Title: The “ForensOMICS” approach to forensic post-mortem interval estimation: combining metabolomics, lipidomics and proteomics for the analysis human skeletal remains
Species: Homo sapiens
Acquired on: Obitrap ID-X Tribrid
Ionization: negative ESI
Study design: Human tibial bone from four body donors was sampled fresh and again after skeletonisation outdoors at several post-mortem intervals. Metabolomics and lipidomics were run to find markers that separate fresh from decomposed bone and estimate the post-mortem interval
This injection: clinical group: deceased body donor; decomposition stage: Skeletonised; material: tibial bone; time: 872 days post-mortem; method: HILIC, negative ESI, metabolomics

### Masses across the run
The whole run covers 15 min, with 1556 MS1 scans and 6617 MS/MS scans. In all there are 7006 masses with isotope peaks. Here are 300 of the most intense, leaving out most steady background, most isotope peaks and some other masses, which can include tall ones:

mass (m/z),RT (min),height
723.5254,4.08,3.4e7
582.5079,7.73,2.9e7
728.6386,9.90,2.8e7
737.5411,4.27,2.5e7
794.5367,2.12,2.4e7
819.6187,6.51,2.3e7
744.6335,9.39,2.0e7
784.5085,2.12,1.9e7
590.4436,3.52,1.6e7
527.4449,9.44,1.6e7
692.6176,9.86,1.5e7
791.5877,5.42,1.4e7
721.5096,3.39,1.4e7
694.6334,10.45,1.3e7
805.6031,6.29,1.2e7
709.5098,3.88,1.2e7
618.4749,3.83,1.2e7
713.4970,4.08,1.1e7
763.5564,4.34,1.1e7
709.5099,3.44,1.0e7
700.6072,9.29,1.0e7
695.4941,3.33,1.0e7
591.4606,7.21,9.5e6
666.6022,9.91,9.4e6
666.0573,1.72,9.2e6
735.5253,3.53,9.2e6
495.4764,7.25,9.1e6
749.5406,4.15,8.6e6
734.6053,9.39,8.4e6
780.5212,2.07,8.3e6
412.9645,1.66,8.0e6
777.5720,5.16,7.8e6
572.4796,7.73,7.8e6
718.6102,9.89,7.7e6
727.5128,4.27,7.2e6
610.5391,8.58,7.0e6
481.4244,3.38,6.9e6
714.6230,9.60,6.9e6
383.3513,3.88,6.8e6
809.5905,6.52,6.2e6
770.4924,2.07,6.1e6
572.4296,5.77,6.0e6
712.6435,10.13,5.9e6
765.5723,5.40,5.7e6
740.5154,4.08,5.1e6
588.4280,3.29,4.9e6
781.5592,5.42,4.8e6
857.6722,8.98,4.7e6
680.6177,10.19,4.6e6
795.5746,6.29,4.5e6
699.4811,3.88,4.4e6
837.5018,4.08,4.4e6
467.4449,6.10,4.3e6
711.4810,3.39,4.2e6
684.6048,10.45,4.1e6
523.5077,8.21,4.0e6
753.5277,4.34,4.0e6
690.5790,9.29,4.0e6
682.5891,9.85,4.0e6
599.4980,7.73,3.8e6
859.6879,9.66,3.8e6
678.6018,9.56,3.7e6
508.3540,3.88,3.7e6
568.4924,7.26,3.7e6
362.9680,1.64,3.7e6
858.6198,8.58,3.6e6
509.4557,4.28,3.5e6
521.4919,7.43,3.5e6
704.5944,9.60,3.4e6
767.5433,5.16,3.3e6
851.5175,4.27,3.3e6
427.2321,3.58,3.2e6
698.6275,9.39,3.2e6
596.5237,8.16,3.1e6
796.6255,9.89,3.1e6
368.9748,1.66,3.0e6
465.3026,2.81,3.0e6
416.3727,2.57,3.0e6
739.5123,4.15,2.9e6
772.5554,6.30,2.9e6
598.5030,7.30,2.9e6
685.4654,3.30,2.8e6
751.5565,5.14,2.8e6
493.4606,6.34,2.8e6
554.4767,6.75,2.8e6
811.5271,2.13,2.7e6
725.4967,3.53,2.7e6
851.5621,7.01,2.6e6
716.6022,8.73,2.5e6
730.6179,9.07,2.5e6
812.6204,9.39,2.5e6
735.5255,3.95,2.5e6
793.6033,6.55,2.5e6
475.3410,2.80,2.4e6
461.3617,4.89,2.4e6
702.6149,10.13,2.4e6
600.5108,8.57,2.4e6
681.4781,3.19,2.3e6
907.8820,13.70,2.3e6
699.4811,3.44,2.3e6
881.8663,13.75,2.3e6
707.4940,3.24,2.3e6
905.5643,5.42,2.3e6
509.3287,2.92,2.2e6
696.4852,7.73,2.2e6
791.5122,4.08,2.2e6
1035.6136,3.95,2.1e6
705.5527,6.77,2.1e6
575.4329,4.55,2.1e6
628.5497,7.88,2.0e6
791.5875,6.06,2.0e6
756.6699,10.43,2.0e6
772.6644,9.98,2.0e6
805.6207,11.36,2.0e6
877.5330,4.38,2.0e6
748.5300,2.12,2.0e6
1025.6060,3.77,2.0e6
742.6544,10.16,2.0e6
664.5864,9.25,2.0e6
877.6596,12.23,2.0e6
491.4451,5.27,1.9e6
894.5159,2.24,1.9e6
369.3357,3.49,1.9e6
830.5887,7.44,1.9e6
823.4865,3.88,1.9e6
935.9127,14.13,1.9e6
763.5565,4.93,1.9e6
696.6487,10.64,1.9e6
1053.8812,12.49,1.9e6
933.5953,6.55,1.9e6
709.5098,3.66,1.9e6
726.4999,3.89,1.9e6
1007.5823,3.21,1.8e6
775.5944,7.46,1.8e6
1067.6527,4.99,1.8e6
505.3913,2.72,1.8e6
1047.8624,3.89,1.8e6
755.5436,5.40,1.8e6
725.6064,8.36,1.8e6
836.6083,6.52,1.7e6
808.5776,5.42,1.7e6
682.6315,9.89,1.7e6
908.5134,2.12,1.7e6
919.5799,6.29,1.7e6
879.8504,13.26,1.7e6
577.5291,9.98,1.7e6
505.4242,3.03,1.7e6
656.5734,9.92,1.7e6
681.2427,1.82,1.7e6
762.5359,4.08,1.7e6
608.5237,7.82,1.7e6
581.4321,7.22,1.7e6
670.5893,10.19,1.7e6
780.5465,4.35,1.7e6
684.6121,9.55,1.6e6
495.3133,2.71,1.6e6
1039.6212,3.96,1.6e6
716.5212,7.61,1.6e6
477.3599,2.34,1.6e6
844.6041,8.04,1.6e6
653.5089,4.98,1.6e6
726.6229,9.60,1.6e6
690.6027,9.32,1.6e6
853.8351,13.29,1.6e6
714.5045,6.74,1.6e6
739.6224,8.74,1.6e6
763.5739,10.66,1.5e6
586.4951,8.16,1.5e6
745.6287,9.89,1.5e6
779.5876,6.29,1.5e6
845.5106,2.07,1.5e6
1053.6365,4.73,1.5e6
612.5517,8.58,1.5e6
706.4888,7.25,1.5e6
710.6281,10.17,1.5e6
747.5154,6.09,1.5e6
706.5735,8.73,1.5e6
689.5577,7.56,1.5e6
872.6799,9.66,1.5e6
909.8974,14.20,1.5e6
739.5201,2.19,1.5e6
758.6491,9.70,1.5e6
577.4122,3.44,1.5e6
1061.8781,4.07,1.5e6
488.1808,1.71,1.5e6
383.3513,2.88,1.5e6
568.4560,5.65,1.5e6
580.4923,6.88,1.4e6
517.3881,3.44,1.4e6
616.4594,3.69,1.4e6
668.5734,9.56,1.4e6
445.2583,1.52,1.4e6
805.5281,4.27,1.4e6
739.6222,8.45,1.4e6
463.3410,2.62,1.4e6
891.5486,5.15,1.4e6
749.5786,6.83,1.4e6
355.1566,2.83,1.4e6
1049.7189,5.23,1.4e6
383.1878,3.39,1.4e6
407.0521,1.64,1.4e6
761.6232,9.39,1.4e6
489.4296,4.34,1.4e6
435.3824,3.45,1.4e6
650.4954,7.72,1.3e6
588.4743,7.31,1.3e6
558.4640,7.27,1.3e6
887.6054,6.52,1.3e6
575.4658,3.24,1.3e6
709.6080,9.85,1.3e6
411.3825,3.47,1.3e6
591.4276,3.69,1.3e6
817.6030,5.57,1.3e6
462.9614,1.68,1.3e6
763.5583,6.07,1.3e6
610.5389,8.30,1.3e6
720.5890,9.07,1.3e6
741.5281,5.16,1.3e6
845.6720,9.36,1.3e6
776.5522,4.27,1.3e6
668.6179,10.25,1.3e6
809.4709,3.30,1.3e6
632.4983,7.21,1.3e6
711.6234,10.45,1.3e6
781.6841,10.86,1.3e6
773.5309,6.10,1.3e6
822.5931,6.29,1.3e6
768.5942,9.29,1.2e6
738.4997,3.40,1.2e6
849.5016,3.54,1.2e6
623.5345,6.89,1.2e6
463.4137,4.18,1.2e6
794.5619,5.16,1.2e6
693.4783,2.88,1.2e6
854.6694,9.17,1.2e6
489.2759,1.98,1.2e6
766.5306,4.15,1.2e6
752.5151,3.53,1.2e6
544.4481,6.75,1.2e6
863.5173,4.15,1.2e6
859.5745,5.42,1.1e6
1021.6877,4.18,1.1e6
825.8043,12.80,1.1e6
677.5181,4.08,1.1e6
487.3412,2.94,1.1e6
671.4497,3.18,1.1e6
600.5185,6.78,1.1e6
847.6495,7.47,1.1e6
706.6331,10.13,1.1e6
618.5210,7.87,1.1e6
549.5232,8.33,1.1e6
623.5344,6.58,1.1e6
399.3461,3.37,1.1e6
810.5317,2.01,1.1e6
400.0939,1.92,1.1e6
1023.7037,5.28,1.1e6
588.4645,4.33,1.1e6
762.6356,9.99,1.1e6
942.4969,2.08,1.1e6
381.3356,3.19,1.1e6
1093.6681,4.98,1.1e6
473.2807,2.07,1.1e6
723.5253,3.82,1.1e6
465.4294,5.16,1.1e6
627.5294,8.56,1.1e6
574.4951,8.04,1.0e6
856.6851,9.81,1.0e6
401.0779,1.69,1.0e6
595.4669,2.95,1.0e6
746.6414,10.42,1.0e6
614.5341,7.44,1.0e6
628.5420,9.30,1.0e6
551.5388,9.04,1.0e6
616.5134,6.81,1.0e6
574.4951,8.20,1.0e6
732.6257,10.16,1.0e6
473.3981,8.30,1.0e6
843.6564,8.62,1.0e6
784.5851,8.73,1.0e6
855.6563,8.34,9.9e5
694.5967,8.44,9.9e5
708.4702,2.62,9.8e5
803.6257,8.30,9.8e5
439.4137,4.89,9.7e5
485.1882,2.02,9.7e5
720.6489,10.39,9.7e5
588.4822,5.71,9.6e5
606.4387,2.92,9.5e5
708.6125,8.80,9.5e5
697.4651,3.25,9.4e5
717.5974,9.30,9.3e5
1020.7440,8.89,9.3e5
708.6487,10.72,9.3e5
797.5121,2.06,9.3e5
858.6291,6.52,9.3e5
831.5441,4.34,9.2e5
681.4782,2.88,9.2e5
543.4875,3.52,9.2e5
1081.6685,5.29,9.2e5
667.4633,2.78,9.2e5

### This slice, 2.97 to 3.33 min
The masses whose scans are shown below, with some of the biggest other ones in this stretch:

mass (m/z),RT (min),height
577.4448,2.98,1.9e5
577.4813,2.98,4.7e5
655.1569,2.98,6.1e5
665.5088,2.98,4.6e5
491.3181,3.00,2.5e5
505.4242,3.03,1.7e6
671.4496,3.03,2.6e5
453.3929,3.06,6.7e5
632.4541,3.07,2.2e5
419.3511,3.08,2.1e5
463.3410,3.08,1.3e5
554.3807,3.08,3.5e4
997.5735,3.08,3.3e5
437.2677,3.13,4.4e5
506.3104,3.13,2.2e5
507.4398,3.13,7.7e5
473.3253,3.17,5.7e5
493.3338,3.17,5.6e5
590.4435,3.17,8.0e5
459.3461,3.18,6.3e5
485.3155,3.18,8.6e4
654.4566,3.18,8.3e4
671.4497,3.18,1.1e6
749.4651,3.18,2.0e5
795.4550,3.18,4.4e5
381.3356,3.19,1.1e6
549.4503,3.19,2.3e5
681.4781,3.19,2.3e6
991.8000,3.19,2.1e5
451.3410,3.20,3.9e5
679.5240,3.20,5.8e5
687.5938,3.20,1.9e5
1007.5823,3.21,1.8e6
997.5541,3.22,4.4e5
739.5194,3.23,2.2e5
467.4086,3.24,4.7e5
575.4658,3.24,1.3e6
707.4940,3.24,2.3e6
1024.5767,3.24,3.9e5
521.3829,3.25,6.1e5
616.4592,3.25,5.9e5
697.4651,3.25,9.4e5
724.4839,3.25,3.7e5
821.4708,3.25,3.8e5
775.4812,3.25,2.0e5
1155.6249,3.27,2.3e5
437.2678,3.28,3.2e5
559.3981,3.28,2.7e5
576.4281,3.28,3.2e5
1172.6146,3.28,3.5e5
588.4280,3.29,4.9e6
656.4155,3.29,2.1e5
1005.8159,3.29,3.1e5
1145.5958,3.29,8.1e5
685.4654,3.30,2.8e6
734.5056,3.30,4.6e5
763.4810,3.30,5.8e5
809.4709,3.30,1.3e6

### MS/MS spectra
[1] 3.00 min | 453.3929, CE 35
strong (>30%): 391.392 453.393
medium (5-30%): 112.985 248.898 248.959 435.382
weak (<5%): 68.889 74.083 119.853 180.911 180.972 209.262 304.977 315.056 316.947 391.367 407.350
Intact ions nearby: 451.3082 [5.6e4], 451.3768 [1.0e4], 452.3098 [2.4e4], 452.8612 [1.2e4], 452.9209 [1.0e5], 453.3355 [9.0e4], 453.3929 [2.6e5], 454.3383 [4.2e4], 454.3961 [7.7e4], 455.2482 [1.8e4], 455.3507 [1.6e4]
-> Ion C28H53O4-, likely [M-H]- of C28H54O4; structure open. (p = 0.96).
Assigned peaks: 391.392 = C27H51O-; 435.382 = C28H51O3-; 453.393 = precursor

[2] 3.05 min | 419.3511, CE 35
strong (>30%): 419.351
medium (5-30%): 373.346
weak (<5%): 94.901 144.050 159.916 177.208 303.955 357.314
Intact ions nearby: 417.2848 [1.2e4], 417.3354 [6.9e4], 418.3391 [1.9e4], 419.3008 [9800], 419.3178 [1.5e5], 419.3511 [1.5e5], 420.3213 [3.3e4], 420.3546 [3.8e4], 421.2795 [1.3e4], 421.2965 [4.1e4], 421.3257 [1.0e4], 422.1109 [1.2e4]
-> The ion is C27H47O3-. (p = 0.95).
Assigned peaks: 357.314 = C25H41O-; 373.346 = C26H45O-; 419.351 = precursor

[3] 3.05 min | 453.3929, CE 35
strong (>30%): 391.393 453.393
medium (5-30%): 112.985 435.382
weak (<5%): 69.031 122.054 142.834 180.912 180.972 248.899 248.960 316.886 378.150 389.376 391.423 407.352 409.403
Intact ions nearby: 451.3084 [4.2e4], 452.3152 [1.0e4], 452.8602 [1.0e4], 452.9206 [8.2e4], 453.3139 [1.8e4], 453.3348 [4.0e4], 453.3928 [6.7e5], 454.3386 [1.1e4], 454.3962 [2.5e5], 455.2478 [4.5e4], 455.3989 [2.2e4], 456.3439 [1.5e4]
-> Ion C28H53O4-, likely [M-H]- of C28H54O4; structure open. (p = 0.96). Likely class: Fatty Acyls.
Assigned peaks: 391.393 = C27H51O-; 435.382 = C28H51O3-; 453.393 = precursor

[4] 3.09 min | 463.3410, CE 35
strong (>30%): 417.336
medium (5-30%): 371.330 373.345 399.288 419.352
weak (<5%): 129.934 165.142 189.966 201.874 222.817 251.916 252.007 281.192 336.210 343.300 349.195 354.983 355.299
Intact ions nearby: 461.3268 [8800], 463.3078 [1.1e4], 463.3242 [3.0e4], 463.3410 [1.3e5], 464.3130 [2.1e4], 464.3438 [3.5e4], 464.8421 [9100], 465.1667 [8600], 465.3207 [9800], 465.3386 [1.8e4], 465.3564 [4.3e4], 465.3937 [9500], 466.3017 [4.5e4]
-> The ion is C28H47O5-. (p = 0.97).
Assigned peaks: 371.330 = C26H43O-; 373.345 = C26H45O-; 399.288 = C26H39O3-; 417.336 = C27H45O3-

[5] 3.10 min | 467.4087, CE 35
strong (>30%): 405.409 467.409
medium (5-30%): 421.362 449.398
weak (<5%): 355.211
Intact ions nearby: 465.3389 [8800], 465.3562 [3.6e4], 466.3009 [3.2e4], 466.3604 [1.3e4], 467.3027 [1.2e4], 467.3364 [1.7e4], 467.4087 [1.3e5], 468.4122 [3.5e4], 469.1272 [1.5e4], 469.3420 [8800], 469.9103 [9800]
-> Ion C29H55O4-, likely [M-H]- of C29H56O4; structure open. (p = 0.99). Likely class: Fatty Acyls.
Assigned peaks: 405.409 = C28H53O-; 449.398 = C29H53O3-; 467.409 = precursor

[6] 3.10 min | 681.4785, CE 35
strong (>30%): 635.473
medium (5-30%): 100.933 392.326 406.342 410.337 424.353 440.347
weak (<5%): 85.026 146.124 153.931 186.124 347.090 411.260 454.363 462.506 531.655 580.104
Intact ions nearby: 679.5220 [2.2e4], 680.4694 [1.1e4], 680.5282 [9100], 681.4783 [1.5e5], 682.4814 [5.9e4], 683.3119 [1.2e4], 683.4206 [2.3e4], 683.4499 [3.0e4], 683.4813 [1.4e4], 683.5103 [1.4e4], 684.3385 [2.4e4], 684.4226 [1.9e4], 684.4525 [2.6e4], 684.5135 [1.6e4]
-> The ion is C36H65N4O8-. (p = 0.98).
Assigned peaks: 186.124 = C8H16N3O2-; 392.326 = C23H42N3O2-; 406.342 = C24H44N3O2-; 410.337 = C23H44N3O3-; 424.353 = C24H46N3O3-; 440.347 = C24H46N3O4-; 454.363 = C25H48N3O4-; 635.473 = C35H63N4O6-

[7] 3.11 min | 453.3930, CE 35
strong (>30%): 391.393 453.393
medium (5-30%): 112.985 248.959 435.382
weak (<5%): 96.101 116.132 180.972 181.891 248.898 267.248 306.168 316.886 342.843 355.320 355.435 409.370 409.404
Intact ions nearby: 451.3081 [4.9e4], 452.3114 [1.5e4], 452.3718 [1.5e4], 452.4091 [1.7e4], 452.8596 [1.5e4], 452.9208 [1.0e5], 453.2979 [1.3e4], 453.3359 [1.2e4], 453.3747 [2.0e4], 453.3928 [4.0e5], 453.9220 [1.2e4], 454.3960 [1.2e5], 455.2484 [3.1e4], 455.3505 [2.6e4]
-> Ion C28H53O4-, likely [M-H]- of C28H54O4; structure open. (p = 0.95). Likely class: Fatty Acyls.
Assigned peaks: 355.320 = C22H43O3-; 391.393 = C27H51O-; 409.404 = C27H53O2-; 435.382 = C28H51O3-; 453.393 = precursor

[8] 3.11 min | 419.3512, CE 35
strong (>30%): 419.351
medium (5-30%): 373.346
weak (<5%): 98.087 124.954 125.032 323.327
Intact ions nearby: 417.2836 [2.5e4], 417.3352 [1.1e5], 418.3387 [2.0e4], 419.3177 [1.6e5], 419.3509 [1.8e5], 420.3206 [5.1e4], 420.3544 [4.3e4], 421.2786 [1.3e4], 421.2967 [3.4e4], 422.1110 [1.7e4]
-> The ion is C27H47O3-. (p = 0.98).
Assigned peaks: 373.346 = C26H45O-; 419.351 = precursor

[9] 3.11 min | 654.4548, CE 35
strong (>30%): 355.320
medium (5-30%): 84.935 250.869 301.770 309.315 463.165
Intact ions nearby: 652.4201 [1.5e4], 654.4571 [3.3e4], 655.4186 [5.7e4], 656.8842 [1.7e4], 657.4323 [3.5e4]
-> Formula candidates: C36H64NO9-, score 0.15.

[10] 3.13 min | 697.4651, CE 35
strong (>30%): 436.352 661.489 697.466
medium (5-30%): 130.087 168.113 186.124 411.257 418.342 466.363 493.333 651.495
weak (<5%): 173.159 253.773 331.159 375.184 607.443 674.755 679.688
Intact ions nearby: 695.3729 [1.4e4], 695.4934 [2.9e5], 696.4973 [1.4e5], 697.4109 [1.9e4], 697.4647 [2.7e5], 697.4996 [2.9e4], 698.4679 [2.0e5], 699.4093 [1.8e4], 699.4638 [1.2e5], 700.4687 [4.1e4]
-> Neutral losses: HCl to 661.489.

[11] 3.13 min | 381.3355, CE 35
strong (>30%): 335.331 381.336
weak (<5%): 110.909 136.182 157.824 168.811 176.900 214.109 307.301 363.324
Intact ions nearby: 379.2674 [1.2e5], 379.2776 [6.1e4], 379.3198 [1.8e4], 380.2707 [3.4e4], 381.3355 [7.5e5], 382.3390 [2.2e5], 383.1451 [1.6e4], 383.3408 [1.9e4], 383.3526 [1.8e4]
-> The ion is C24H45O3-. (p = 0.96).
Assigned peaks: 335.331 = C23H43O-; 363.324 = C24H43O2-; 381.336 = precursor

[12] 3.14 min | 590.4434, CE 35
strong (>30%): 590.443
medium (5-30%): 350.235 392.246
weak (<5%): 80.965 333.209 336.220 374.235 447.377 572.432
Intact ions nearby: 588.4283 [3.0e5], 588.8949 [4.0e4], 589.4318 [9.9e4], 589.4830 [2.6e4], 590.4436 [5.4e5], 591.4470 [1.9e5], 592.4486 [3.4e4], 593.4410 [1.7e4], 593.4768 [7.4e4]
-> The ion is C32H64NO6S-. (p = 0.97). Likely class: Fatty Acyls.
Assigned peaks: 333.209 = C17H33O4S-; 336.220 = C16H34NO4S-; 350.235 = C17H36NO4S-; 392.246 = C19H38NO5S-; 590.443 = precursor

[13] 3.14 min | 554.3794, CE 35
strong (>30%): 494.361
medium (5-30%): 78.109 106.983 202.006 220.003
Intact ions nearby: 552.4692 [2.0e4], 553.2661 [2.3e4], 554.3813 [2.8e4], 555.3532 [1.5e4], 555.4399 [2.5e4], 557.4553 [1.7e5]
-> The ion is C27H57NO8P-. A better scan would help confirm this.

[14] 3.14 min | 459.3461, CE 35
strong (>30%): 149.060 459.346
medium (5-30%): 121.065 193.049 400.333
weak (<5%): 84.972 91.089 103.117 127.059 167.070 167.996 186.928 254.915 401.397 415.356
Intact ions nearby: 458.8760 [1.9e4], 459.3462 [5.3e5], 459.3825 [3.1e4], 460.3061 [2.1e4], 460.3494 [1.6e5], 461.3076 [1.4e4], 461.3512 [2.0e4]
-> Ion C29H47O4-, likely [M-H]- of C29H48O4; structure open. (p = 0.93). Likely class: Prenol lipids.
Assigned peaks: 121.065 = C8H9O-; 149.060 = C9H9O2-; 193.049 = C10H9O4-; 400.333 = C27H44O2-•; 415.356 = C28H47O2-; 459.346 = precursor
Possible structures for C29H48O4 [M-H]- (probability): Cc1c(O)c(C)c(C(=O)O)c2c1CCC(C)(CCCC(C)CCCC(C)CCCC(C)C)O2, p=18%; Cc1c(C)c2c(c(C(=O)O)c1O)CCC(C)(CCCC(C)CCCC(C)CCCC(C)C)O2, p=13%; Cc1c(O)c(C(=O)O)c(C)c2c1CCC(C)(CCCC(C)CCCC(C)CCCC(C)C)O2 (in silico), p=5%; none of these, p=64%

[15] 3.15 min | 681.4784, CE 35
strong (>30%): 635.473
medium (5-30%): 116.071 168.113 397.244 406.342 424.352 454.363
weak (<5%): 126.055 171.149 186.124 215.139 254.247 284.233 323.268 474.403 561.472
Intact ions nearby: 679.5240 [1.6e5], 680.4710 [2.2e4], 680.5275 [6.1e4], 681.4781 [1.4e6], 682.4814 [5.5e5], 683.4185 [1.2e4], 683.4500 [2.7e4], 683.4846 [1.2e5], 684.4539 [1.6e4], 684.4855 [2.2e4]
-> The ion is C36H65N4O8-. (p = 0.96).
Assigned peaks: 116.071 = C5H10NO2-; 168.113 = C8H14N3O-; 186.124 = C8H16N3O2-; 397.244 = C19H33N4O5-; 406.342 = C24H44N3O2-; 424.352 = C24H46N3O3-; 454.363 = C25H48N3O4-; 635.473 = C35H63N4O6-

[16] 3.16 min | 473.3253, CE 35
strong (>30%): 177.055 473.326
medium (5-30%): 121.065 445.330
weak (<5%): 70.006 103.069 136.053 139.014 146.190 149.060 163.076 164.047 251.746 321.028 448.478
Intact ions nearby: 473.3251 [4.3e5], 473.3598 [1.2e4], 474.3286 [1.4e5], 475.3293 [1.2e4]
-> Ion C29H45O5-, likely [M-H]- of C29H46O5; structure open. (p = 0.94). Likely class: Prenol lipids.
Assigned peaks: 121.065 = C8H9O-; 149.060 = C9H9O2-; 177.055 = C10H9O3-; 445.330 = C28H45O4-; 473.326 = precursor
Possible structures for C29H46O5 [M-H]- (probability): Cc1c(C)c2c(c(C=O)c1O)CCC(C)(CCCC(C)CCCC(C)CCCC(C)C(=O)O)O2 (in silico), p=16%; Cc1c(O)c(C=O)c(C)c2c1CCC(C)(CCCC(C)CCCC(C)CCCC(C)C(=O)O)O2 (in silico), p=4%; none of these, p=80%

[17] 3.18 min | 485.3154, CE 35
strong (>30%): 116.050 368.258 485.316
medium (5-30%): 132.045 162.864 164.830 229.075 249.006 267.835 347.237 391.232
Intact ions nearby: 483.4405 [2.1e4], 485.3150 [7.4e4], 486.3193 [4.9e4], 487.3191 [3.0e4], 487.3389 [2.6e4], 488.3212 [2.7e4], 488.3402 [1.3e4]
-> The ion is C32H41N2O2-. (p = 0.97). Likely class: Indoles and derivatives.
Assigned peaks: 116.050 = C8H6N-; 132.045 = C8H6NO-; 347.237 = C25H31O-; 368.258 = C24H34NO2-; 485.316 = precursor

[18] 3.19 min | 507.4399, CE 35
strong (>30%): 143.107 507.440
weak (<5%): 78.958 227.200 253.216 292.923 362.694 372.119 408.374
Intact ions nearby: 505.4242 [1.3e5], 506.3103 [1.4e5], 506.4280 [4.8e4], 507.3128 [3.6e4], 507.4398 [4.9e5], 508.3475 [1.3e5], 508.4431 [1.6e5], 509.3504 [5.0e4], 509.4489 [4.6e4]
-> Ion C32H59O4-, likely [M-H]- of C32H60O4; structure open. (p = 0.93).
Assigned peaks: 143.107 = C8H15O2-; 227.200 = C14H27O2-; 507.440 = precursor
Possible structures for C32H60O4 [M-H]- (probability): 9-octanoyloxytetracos-13-enoic acid, CCCCCCCCCCC=CCCCC(CCCCCCCC(=O)O)OC(=O)CCCCCCC, p=49%; none of these, p=51%

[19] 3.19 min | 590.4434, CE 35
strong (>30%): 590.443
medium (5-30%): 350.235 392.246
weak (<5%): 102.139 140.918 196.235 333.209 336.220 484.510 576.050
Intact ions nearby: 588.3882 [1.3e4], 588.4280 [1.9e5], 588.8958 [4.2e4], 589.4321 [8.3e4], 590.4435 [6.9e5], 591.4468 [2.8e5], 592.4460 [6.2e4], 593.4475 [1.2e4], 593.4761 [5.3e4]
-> The ion is C32H64NO6S-. (p = 0.97). Likely class: Fatty Acyls.
Assigned peaks: 333.209 = C17H33O4S-; 336.220 = C16H34NO4S-; 350.235 = C17H36NO4S-; 392.246 = C19H38NO5S-; 590.443 = precursor

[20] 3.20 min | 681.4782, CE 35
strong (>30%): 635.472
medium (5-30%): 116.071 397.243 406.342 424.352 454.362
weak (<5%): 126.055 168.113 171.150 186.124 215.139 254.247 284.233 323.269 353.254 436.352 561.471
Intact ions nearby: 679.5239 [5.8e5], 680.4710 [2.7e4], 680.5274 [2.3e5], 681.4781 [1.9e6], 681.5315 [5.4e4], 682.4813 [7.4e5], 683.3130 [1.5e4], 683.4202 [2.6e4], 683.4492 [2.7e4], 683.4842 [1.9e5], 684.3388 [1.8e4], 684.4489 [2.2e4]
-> The ion is C36H65N4O8-. (p = 0.96).
Assigned peaks: 116.071 = C5H10NO2-; 168.113 = C8H14N3O-; 186.124 = C8H16N3O2-; 397.243 = C19H33N4O5-; 406.342 = C24H44N3O2-; 424.352 = C24H46N3O3-; 454.362 = C25H48N3O4-; 635.472 = C35H63N4O6-

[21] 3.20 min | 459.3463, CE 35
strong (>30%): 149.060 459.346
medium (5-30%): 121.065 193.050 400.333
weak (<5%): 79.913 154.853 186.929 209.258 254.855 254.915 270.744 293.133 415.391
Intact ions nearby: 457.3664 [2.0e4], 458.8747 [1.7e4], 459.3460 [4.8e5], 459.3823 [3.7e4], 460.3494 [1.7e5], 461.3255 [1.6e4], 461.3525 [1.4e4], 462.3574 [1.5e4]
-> Ion C29H47O4-, likely [M-H]- of C29H48O4; structure open. (p = 0.93). Likely class: Prenol lipids.
Assigned peaks: 121.065 = C8H9O-; 149.060 = C9H9O2-; 193.050 = C10H9O4-; 400.333 = C27H44O2-•; 459.346 = precursor
Possible structures for C29H48O4 [M-H]- (probability): Cc1c(O)c(C)c(C(=O)O)c2c1CCC(C)(CCCC(C)CCCC(C)CCCC(C)C)O2, p=18%; Cc1c(C)c2c(c(C(=O)O)c1O)CCC(C)(CCCC(C)CCCC(C)CCCC(C)C)O2, p=13%; Cc1c(O)c(C(=O)O)c(C)c2c1CCC(C)(CCCC(C)CCCC(C)CCCC(C)C)O2 (in silico), p=5%; none of these, p=64%

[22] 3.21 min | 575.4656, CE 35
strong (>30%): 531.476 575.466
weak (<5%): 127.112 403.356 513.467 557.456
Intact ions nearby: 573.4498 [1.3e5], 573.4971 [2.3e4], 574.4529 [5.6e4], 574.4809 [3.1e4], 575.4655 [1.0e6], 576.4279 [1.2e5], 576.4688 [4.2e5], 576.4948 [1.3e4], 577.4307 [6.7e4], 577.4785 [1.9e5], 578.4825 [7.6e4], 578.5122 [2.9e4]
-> Ion C36H63O5-, likely [M-H]- of C36H64O5; structure open. (p = 0.79).
Assigned peaks: 531.476 = C35H63O3-; 575.466 = precursor

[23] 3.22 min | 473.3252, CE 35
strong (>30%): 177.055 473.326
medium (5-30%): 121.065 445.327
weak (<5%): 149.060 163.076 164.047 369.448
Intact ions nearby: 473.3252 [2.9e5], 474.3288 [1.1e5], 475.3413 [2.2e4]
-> Ion C29H45O5-, likely [M-H]- of C29H46O5; structure open. (p = 0.94). Likely class: Prenol lipids.
Assigned peaks: 121.065 = C8H9O-; 149.060 = C9H9O2-; 163.076 = C10H11O2-; 177.055 = C10H9O3-; 473.326 = precursor
Possible structures for C29H46O5 [M-H]- (probability): Cc1c(C)c2c(c(C=O)c1O)CCC(C)(CCCC(C)CCCC(C)CCCC(C)C(=O)O)O2 (in silico), p=16%; Cc1c(O)c(C=O)c(C)c2c1CCC(C)(CCCC(C)CCCC(C)CCCC(C)C(=O)O)O2 (in silico), p=4%; none of these, p=80%

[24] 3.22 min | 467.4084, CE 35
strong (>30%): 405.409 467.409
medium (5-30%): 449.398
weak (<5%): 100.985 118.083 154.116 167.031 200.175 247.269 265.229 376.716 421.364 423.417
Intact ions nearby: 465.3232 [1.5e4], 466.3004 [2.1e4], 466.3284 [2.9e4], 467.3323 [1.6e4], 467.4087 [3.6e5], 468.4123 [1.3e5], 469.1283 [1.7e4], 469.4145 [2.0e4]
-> Ion C29H55O4-, likely [M-H]- of C29H56O4; structure open. (p = 0.99). Likely class: Fatty Acyls.
Assigned peaks: 405.409 = C28H53O-; 449.398 = C29H53O3-; 467.409 = precursor

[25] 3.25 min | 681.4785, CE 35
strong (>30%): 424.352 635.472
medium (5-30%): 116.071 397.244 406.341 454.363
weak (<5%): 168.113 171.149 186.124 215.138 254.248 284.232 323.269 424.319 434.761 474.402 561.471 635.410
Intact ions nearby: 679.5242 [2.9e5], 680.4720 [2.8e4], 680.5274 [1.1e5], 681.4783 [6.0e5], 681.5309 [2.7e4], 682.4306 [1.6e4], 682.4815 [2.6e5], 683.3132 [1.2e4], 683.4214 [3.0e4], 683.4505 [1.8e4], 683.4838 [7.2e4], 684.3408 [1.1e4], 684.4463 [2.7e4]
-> The ion is C36H65N4O8-. (p = 0.96).
Assigned peaks: 116.071 = C5H10NO2-; 168.113 = C8H14N3O-; 397.244 = C19H33N4O5-; 406.341 = C24H44N3O2-; 424.352 = C24H46N3O3-; 454.363 = C25H48N3O4-; 635.472 = C35H63N4O6-

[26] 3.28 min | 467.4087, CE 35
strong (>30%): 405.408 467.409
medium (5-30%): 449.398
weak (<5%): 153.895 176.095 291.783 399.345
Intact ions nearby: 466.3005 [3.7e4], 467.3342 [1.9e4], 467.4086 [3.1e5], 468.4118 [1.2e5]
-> Ion C29H55O4-, likely [M-H]- of C29H56O4; structure open. (p = 0.98). Likely class: Fatty Acyls.
Assigned peaks: 399.345 = C24H47O4-; 405.408 = C28H53O-; 449.398 = C29H53O3-; 467.409 = precursor
Possible structures for C29H56O4 [M-H]- (probability): nonacosanedioic acid, O=C(O)CCCCCCCCCCCCCCCCCCCCCCCCCCCC(=O)O, p=15%; 2,2-bis(8-methylnonyl)nonanedioic acid, CC(C)CCCCCCCC(CCCCCCCC(C)C)(CCCCCCC(=O)O)C(=O)O, p=5%; none of these, p=80%

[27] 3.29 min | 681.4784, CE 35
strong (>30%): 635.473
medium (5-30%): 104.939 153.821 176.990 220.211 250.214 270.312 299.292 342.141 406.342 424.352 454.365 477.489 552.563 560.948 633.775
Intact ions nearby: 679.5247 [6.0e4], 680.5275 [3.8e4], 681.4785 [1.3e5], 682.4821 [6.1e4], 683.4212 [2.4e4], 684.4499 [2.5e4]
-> The ion is C36H65N4O8-. (p = 0.96).
Assigned peaks: 406.342 = C24H44N3O2-; 424.352 = C24H46N3O3-; 635.473 = C35H63N4O6-

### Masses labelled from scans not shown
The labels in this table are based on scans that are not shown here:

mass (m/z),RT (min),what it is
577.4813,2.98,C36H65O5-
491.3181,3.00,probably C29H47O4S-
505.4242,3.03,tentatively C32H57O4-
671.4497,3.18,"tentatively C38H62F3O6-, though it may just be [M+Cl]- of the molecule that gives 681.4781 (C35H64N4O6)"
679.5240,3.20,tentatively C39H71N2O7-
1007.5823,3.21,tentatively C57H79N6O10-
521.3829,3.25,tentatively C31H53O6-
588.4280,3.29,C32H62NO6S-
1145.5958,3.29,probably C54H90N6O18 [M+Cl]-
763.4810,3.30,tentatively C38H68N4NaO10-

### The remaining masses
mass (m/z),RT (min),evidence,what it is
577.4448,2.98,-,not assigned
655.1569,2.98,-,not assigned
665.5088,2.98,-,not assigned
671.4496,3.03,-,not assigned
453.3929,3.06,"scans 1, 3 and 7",probably C28H54O4 [M-H]-
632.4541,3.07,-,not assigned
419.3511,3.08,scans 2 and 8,C27H47O3-
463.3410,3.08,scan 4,C28H47O5-
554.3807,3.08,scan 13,probably C27H57NO8P-
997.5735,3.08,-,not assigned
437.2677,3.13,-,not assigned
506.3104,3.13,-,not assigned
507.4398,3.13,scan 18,probably C32H60O4 [M-H]-
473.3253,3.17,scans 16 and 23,probably C29H46O5 [M-H]-
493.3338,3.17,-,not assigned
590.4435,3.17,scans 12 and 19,C32H64NO6S-
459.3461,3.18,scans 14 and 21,probably C29H48O4 [M-H]-
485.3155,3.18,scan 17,C32H41N2O2-
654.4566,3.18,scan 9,not assigned
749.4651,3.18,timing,probably [M+HCOO+HCOONa]- of the molecule that gives 681.4781 (C35H64N4O6)
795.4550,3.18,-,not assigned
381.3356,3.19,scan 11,C24H45O3-
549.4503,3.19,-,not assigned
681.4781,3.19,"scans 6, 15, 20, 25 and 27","C36H65N4O8-, which with 749.4651 fits [M+HCOO]- of C35H64N4O6"
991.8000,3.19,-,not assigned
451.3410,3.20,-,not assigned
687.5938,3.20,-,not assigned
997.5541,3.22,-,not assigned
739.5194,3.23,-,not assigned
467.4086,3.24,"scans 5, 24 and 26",probably C29H56O4 [M-H]-
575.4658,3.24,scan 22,probably C36H64O5 [M-H]-
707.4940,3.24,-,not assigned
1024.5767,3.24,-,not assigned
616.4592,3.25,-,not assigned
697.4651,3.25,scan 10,not assigned
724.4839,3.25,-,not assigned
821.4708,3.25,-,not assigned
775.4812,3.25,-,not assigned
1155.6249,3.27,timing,probably [M+HCOO]- of the molecule that gives 1145.5958 (C54H90N6O18)
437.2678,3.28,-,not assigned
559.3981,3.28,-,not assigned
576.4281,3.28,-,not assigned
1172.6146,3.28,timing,probably [M+NO3]- of the molecule that gives 1145.5958 (C54H90N6O18)
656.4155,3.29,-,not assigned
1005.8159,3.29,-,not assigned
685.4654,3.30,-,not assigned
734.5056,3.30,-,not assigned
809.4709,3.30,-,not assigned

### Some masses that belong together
- At 3.19 min, 2 masses probably come from one molecule, C35H64N4O6: 681.4781 [M+HCOO]- and 749.4651 [M+HCOO+HCOONa]-.
- At 3.29 min, 3 masses probably come from one molecule, C54H90N6O18: 1145.5958 [M+Cl]-, 1155.6249 [M+HCOO]- and 1172.6146 [M+NO3]-.